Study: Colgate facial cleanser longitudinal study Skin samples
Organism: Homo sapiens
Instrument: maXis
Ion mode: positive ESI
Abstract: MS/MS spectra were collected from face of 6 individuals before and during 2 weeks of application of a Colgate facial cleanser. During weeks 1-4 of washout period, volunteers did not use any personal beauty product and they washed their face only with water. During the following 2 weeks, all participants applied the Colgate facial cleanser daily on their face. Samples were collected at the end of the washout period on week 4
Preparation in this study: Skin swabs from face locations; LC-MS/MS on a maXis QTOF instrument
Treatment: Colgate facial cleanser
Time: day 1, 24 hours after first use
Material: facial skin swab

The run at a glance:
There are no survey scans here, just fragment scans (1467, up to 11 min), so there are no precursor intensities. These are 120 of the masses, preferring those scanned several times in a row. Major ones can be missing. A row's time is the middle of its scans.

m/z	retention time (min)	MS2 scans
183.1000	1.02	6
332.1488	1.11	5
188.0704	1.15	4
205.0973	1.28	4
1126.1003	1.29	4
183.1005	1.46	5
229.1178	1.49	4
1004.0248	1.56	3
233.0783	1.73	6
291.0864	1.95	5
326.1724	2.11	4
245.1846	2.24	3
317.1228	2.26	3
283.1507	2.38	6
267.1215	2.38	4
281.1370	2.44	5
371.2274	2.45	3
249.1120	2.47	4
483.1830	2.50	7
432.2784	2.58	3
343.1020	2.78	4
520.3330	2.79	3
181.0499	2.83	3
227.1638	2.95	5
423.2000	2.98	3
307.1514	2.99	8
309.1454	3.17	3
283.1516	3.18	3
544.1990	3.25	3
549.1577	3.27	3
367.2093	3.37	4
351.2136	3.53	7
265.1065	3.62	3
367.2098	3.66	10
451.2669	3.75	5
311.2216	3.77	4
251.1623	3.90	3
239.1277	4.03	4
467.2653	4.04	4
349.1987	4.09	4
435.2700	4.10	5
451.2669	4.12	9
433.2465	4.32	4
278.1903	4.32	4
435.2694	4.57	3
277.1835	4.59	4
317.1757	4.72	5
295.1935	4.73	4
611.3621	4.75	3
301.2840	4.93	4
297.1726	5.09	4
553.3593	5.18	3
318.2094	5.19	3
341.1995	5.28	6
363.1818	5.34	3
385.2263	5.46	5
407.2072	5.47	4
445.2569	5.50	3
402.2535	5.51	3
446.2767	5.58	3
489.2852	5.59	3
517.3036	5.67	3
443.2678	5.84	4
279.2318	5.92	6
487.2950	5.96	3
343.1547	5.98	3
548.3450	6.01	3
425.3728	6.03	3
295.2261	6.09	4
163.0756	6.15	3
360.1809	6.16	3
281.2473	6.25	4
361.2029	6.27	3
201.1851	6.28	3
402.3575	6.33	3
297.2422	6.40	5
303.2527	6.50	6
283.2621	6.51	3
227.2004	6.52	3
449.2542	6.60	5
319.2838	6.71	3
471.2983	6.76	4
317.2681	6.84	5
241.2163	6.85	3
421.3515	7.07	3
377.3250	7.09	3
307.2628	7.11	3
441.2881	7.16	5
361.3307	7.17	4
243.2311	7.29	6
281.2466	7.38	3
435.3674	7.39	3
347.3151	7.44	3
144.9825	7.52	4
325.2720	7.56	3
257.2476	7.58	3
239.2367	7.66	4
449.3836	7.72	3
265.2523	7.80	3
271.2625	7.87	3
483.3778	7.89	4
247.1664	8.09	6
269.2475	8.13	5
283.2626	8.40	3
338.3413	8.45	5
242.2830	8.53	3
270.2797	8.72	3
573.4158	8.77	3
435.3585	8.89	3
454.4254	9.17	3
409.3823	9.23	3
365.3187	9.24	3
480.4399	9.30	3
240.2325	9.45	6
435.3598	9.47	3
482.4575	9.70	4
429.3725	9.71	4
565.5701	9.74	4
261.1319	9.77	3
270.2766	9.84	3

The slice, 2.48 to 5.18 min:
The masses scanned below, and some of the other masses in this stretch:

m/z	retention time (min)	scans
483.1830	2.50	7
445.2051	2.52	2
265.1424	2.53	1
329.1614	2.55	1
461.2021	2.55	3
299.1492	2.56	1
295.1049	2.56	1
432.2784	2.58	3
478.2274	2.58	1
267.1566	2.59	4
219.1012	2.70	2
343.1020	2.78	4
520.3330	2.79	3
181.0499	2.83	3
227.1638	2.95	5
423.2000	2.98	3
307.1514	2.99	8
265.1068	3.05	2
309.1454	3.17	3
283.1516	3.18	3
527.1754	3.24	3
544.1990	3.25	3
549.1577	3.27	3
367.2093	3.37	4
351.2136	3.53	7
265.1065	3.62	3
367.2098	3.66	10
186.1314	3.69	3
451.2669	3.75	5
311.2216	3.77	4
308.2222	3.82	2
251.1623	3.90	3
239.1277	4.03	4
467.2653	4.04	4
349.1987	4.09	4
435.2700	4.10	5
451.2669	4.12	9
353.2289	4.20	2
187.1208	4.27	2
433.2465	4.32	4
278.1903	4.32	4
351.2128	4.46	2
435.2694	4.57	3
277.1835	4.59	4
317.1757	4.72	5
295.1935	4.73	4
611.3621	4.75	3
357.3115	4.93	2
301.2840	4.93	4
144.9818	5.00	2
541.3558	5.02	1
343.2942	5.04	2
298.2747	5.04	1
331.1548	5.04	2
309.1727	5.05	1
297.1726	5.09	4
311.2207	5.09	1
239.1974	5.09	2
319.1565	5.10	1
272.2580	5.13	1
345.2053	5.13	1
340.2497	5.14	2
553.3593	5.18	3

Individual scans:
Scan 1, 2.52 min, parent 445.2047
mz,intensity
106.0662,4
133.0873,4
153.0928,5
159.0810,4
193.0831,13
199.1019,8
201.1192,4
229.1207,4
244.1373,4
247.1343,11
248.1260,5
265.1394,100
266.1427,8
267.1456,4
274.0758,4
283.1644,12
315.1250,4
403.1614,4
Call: The ion is C21H33O10+. A better scan would help confirm this. Some main peaks are unassigned, so the spectrum may be mixed.

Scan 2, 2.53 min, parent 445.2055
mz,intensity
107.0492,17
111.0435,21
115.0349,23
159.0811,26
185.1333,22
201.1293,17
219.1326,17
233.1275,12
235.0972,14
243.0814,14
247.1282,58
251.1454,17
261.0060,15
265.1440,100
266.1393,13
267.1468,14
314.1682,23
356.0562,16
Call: The ion is C21H33O10+. A better scan would help confirm this.

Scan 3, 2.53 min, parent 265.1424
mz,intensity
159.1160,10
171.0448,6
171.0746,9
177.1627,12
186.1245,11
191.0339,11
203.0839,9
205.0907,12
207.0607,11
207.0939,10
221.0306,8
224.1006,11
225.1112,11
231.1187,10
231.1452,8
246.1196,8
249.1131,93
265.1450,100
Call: Ion formula probably C15H21O4+. A better scan would help confirm this. Estimated probability 0.82.
Annotated peaks: 159.1160 C12H15+; 177.1627 C13H21+; 225.1112 C12H17O4+; 249.1131 C14H17O4+; 265.1450 C15H21O4+ (precursor)

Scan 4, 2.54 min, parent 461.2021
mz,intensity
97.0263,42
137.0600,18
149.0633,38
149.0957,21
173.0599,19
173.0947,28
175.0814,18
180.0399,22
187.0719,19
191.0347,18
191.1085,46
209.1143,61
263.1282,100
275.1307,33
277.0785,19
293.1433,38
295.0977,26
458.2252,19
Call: The ion is C21H33O11+. A better scan would help confirm this. Some main peaks are unassigned, so the spectrum may be mixed.

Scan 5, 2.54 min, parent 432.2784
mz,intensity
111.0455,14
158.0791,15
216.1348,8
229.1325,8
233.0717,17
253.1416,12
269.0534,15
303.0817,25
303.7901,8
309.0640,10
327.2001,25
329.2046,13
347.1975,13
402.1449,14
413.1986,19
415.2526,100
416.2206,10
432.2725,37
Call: Ion formula probably C18H42NO10+. A better scan would help confirm this.

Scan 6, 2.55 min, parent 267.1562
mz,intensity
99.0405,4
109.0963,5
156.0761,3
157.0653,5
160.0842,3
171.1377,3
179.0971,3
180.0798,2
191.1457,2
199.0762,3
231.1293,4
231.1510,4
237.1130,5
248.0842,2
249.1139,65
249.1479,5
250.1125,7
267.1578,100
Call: Ion formula probably C15H23O4+. A better scan would help confirm this.

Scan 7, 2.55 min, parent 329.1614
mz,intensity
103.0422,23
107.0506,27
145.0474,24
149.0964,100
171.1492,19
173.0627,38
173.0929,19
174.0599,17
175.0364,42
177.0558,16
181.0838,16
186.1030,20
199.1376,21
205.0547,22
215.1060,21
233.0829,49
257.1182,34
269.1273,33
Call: The ion is C16H25O7+. A better scan would help confirm this. Some main peaks are unassigned, so the spectrum may be mixed.

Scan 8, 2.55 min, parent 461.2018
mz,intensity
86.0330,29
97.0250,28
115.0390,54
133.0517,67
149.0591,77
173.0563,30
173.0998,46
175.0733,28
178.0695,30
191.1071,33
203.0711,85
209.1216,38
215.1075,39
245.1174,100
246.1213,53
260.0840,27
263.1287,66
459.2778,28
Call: Tentatively CC(CCc1ccc(O)cc1)OC1OC(COC2OCC(O)(CO)C2O)C(O)C(O)C1O or a related isomer (C21H32O11, [M+H]+). Some main peaks are unassigned, so the spectrum may be mixed.

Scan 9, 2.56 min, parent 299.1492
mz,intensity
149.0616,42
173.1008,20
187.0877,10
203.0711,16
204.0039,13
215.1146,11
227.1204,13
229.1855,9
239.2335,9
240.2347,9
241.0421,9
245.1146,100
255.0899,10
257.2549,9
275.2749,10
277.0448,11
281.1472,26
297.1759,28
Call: Ion formula probably C15H23O6+. A better scan would help confirm this.

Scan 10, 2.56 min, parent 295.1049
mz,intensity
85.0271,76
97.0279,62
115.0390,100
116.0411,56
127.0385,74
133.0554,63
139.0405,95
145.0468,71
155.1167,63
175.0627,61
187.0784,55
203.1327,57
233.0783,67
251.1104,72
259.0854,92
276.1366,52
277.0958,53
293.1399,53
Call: Precursor loses H2O to 277.0958, 2 H2O to 259.0854. Fragments with one fitting formula: 115.0390 C5H7O3+.

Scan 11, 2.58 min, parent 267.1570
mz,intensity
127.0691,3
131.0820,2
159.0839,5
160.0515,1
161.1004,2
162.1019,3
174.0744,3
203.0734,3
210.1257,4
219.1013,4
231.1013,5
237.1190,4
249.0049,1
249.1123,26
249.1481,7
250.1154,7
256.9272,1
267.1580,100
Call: The ion is C13H24NaO4+.

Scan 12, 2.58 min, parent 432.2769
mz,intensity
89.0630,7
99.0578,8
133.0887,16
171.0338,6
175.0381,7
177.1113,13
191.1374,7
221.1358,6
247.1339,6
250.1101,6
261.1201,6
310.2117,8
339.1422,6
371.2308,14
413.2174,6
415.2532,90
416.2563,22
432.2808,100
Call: Ion formula probably C18H42NO10+. The call may need more than this one scan. Estimated probability 0.70.
Annotated peaks: 175.0381 C10H7O3+; 177.1113 C8H17O4+; 415.2532 C18H39O10+; 432.2808 C18H42NO10+ (precursor)
Possible structures for C18H38O10 [M+NH4]+ (probability): Nonaethylene glycol, OCCOCCOCCOCCOCCOCCOCCOCCOCCO, p=0.48; other, p=0.52

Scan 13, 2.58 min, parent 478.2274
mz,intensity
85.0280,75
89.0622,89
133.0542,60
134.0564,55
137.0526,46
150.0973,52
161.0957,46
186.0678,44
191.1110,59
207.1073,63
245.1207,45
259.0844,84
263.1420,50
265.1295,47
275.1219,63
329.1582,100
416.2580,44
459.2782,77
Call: The ion is C21H36NO11+. A better scan would help confirm this.

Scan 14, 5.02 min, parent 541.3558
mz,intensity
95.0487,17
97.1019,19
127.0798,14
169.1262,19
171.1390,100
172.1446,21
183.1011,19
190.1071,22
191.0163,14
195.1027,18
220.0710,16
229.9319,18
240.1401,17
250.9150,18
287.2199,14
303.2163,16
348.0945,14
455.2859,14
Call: C26H53O11+; most likely C26H52O11 as [M+H]+. No structure assigned. A better scan would help confirm this. Estimated probability 0.92.
Annotated peaks: 95.0487 C6H7O+; 97.1019 C7H13+; 171.1390 C10H19O2+; 183.1011 C10H15O3+; 195.1027 C11H15O3+; 287.2199 C16H31O4+; 303.2163 C16H31O5+; 455.2859 C21H43O10+
Possible structures for C26H52O11 [M+H]+ (probability): CCCCCCCC(=O)OCCOCCOCCOCCOCCOCCOCCOCCOCCO, p=0.46; CCCCC(CC)C(=O)OCCOCCOCCOCCOCCOCCOCCOCCOCCO, p=0.13; other, p=0.41

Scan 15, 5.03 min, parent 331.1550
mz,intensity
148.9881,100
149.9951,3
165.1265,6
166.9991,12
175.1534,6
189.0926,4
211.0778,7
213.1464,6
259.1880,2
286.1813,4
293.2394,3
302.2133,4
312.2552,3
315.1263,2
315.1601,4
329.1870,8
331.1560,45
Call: Tentatively 2-dodecanoyloxyethanesulfonic acid, CCCCCCCCCCCC(=O)OCCS(=O)(=O)O or a related isomer (C14H28O5S, [M+Na]+). A better scan would help confirm this. Estimated probability 0.52.
Annotated peaks: 148.9881 C2H6NaO4S+; 165.1265 C11H17O+; 211.0778 C11H15O2S+; 331.1560 C14H28NaO5S+ (precursor)

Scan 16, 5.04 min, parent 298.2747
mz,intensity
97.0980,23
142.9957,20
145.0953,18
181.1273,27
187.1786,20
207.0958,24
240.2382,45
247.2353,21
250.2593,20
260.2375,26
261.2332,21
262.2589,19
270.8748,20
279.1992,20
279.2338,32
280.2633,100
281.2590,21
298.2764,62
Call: C18H36NO2+; most likely C18H35NO2 as [M+H]+. No structure assigned. Some main peaks are unassigned, so the spectrum may be mixed.

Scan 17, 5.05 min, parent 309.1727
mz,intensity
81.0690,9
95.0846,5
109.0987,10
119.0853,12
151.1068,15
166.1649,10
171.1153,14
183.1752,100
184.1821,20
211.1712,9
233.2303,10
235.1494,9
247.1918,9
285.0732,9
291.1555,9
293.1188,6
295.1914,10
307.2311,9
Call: Appears at about the same time as scan 15, and together they fit one molecule, C14H28O5S, as [M+Na]+ there and [M+H]+ here. The ion is then C14H29O5S+.
Annotated peaks: 81.0690 C6H9+; 95.0846 C7H11+; 119.0853 C9H11+; 171.1153 C13H15+; 183.1752 C12H23O+; 247.1918 C13H27O4+
Possible structures for C14H28O5S [M+H]+ (probability): 2-dodecanoyloxyethanesulfonic acid, CCCCCCCCCCCC(=O)OCCS(=O)(=O)O, p=0.35; other, p=0.65

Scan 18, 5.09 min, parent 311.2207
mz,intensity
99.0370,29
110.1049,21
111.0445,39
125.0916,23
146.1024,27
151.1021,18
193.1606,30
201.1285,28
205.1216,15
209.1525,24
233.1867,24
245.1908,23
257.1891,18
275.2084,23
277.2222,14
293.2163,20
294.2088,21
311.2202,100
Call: Ion formula probably C18H31O4+. A better scan would help confirm this. Some main peaks are unassigned, so the spectrum may be mixed.

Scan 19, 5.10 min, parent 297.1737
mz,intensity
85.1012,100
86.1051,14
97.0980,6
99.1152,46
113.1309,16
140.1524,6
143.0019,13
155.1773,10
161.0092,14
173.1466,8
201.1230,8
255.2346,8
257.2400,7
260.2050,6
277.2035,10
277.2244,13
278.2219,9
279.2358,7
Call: Fragments with one fitting formula: 85.1012 C6H13+.

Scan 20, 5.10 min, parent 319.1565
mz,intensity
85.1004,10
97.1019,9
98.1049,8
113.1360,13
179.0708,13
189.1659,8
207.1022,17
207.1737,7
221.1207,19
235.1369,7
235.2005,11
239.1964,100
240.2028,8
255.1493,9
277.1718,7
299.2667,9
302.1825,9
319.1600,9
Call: Fragments with one fitting formula: 97.1019 C7H13+, 85.1004 C6H13+.

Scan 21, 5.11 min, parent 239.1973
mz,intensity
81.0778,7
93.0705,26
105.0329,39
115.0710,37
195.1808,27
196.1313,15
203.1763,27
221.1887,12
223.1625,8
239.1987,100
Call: Precursor loses 2 H2O to 203.1763.

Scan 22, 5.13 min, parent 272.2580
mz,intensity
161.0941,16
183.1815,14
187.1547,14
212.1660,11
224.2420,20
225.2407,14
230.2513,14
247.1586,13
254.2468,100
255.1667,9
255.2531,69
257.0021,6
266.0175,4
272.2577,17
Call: C16H34NO2+; most likely C16H33NO2 as [M+H]+. No structure assigned. A better scan would help confirm this. Estimated probability 0.92.
Annotated peaks: 254.2468 C16H32NO+; 272.2577 C16H34NO2+ (precursor)

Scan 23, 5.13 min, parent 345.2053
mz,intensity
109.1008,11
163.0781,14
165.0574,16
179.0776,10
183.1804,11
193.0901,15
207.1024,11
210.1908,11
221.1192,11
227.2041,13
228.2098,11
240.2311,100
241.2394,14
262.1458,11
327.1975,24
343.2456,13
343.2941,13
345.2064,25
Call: Ion formula probably C21H29O4+. Some main peaks are unassigned, so the spectrum may be mixed.

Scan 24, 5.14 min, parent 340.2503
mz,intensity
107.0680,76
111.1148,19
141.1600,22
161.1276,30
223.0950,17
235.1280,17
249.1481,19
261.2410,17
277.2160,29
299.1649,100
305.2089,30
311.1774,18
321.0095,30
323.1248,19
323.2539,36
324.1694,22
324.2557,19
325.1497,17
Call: Ion formula probably C19H34NO4+. A better scan would help confirm this. Some main peaks are unassigned, so the spectrum may be mixed.

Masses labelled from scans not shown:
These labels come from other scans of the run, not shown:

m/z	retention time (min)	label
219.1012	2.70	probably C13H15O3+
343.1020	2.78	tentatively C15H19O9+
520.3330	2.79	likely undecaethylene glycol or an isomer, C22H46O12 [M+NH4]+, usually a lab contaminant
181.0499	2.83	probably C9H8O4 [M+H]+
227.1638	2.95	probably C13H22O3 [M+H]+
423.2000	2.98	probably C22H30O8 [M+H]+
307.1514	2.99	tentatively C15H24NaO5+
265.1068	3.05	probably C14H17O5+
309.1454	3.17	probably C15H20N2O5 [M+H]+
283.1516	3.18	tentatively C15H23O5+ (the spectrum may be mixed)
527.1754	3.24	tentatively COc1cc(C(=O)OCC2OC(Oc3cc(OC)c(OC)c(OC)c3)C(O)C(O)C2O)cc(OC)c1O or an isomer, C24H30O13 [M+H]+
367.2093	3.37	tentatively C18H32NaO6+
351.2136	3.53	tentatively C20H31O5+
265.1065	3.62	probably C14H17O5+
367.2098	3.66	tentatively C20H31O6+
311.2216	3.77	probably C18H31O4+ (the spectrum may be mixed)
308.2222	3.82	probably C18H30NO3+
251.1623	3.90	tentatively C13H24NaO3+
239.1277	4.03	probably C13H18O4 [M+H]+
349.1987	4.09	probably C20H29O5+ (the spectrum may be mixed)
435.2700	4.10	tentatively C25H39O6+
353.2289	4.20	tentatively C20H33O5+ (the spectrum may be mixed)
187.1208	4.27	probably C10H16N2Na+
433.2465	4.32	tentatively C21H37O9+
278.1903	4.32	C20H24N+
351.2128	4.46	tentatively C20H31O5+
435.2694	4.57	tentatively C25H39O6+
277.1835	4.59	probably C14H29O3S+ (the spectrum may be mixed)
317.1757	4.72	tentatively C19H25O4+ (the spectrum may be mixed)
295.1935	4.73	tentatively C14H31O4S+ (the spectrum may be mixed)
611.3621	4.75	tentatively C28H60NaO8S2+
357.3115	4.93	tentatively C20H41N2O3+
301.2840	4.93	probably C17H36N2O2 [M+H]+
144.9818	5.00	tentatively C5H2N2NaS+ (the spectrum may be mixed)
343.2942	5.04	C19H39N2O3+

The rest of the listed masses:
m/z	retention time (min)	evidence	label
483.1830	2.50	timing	probably [M+Na]+ of the molecule that gives 461.2021 (C21H32O11)
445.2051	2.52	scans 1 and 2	probably C21H33O10+ (the spectrum may be mixed)
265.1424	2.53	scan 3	tentatively C15H21O4+
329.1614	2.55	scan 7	probably C16H25O7+ (the spectrum may be mixed)
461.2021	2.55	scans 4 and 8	tentatively CC(CCc1ccc(O)cc1)OC1OC(COC2OCC(O)(CO)C2O)C(O)C(O)C1O or an isomer, C21H32O11 [M+H]+ (the spectrum may be mixed)
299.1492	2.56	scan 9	tentatively C15H23O6+
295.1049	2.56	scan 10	unlabelled
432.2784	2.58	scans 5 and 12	tentatively C18H42NO10+
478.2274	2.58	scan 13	probably C21H36NO11+
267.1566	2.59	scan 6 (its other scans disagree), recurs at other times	tentatively C15H23O4+ (perhaps background, or a peak's tail)
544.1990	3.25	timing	probably [M+NH4]+ of the molecule that gives 527.1754 (C24H30O13)
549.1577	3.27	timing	probably [M+Na]+ of the molecule that gives 527.1754 (C24H30O13)
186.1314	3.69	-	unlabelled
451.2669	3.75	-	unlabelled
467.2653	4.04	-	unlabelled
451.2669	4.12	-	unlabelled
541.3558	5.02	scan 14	probably C26H52O11 [M+H]+
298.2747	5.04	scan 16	probably C18H35NO2 [M+H]+ (the spectrum may be mixed)
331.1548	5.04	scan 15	tentatively 2-dodecanoyloxyethanesulfonic acid or an isomer, C14H28O5S [M+Na]+, usually a lab contaminant
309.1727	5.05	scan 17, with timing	probably [M+H]+ of the molecule that gives 331.1548 (tentatively 2-dodecanoyloxyethanesulfonic acid or an isomer), usually a lab contaminant
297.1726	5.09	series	probably an ethoxylated polymer, one of a series with steps of C2H4O
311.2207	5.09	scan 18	tentatively C18H31O4+ (the spectrum may be mixed)
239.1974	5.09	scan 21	unlabelled
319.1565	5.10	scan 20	unlabelled
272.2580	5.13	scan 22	probably C16H33NO2 [M+H]+
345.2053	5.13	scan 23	tentatively C21H29O4+ (the spectrum may be mixed)
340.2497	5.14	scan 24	tentatively C19H34NO4+ (the spectrum may be mixed)
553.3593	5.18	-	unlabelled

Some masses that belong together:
- At 2.55 min, 2 masses probably come from one molecule, tentatively CC(CCc1ccc(O)cc1)OC1OC(COC2OCC(O)(CO)C2O)C(O)C(O)C1O or an isomer (C21H32O11): 461.2021 [M+H]+ and 483.1830 [M+Na]+.
- At 3.24 min, 3 masses probably come from one molecule, tentatively COc1cc(C(=O)OCC2OC(Oc3cc(OC)c(OC)c(OC)c3)C(O)C(O)C2O)cc(OC)c1O or an isomer (C24H30O13): 527.1754 [M+H]+, 549.1577 [M+Na]+ and 544.1990 [M+NH4]+.
- At 5.04 min, 2 masses probably come from one molecule, tentatively 2-dodecanoyloxyethanesulfonic acid or an isomer (C14H28O5S), usually a lab contaminant: 331.1548 [M+Na]+ and 309.1727 [M+H]+.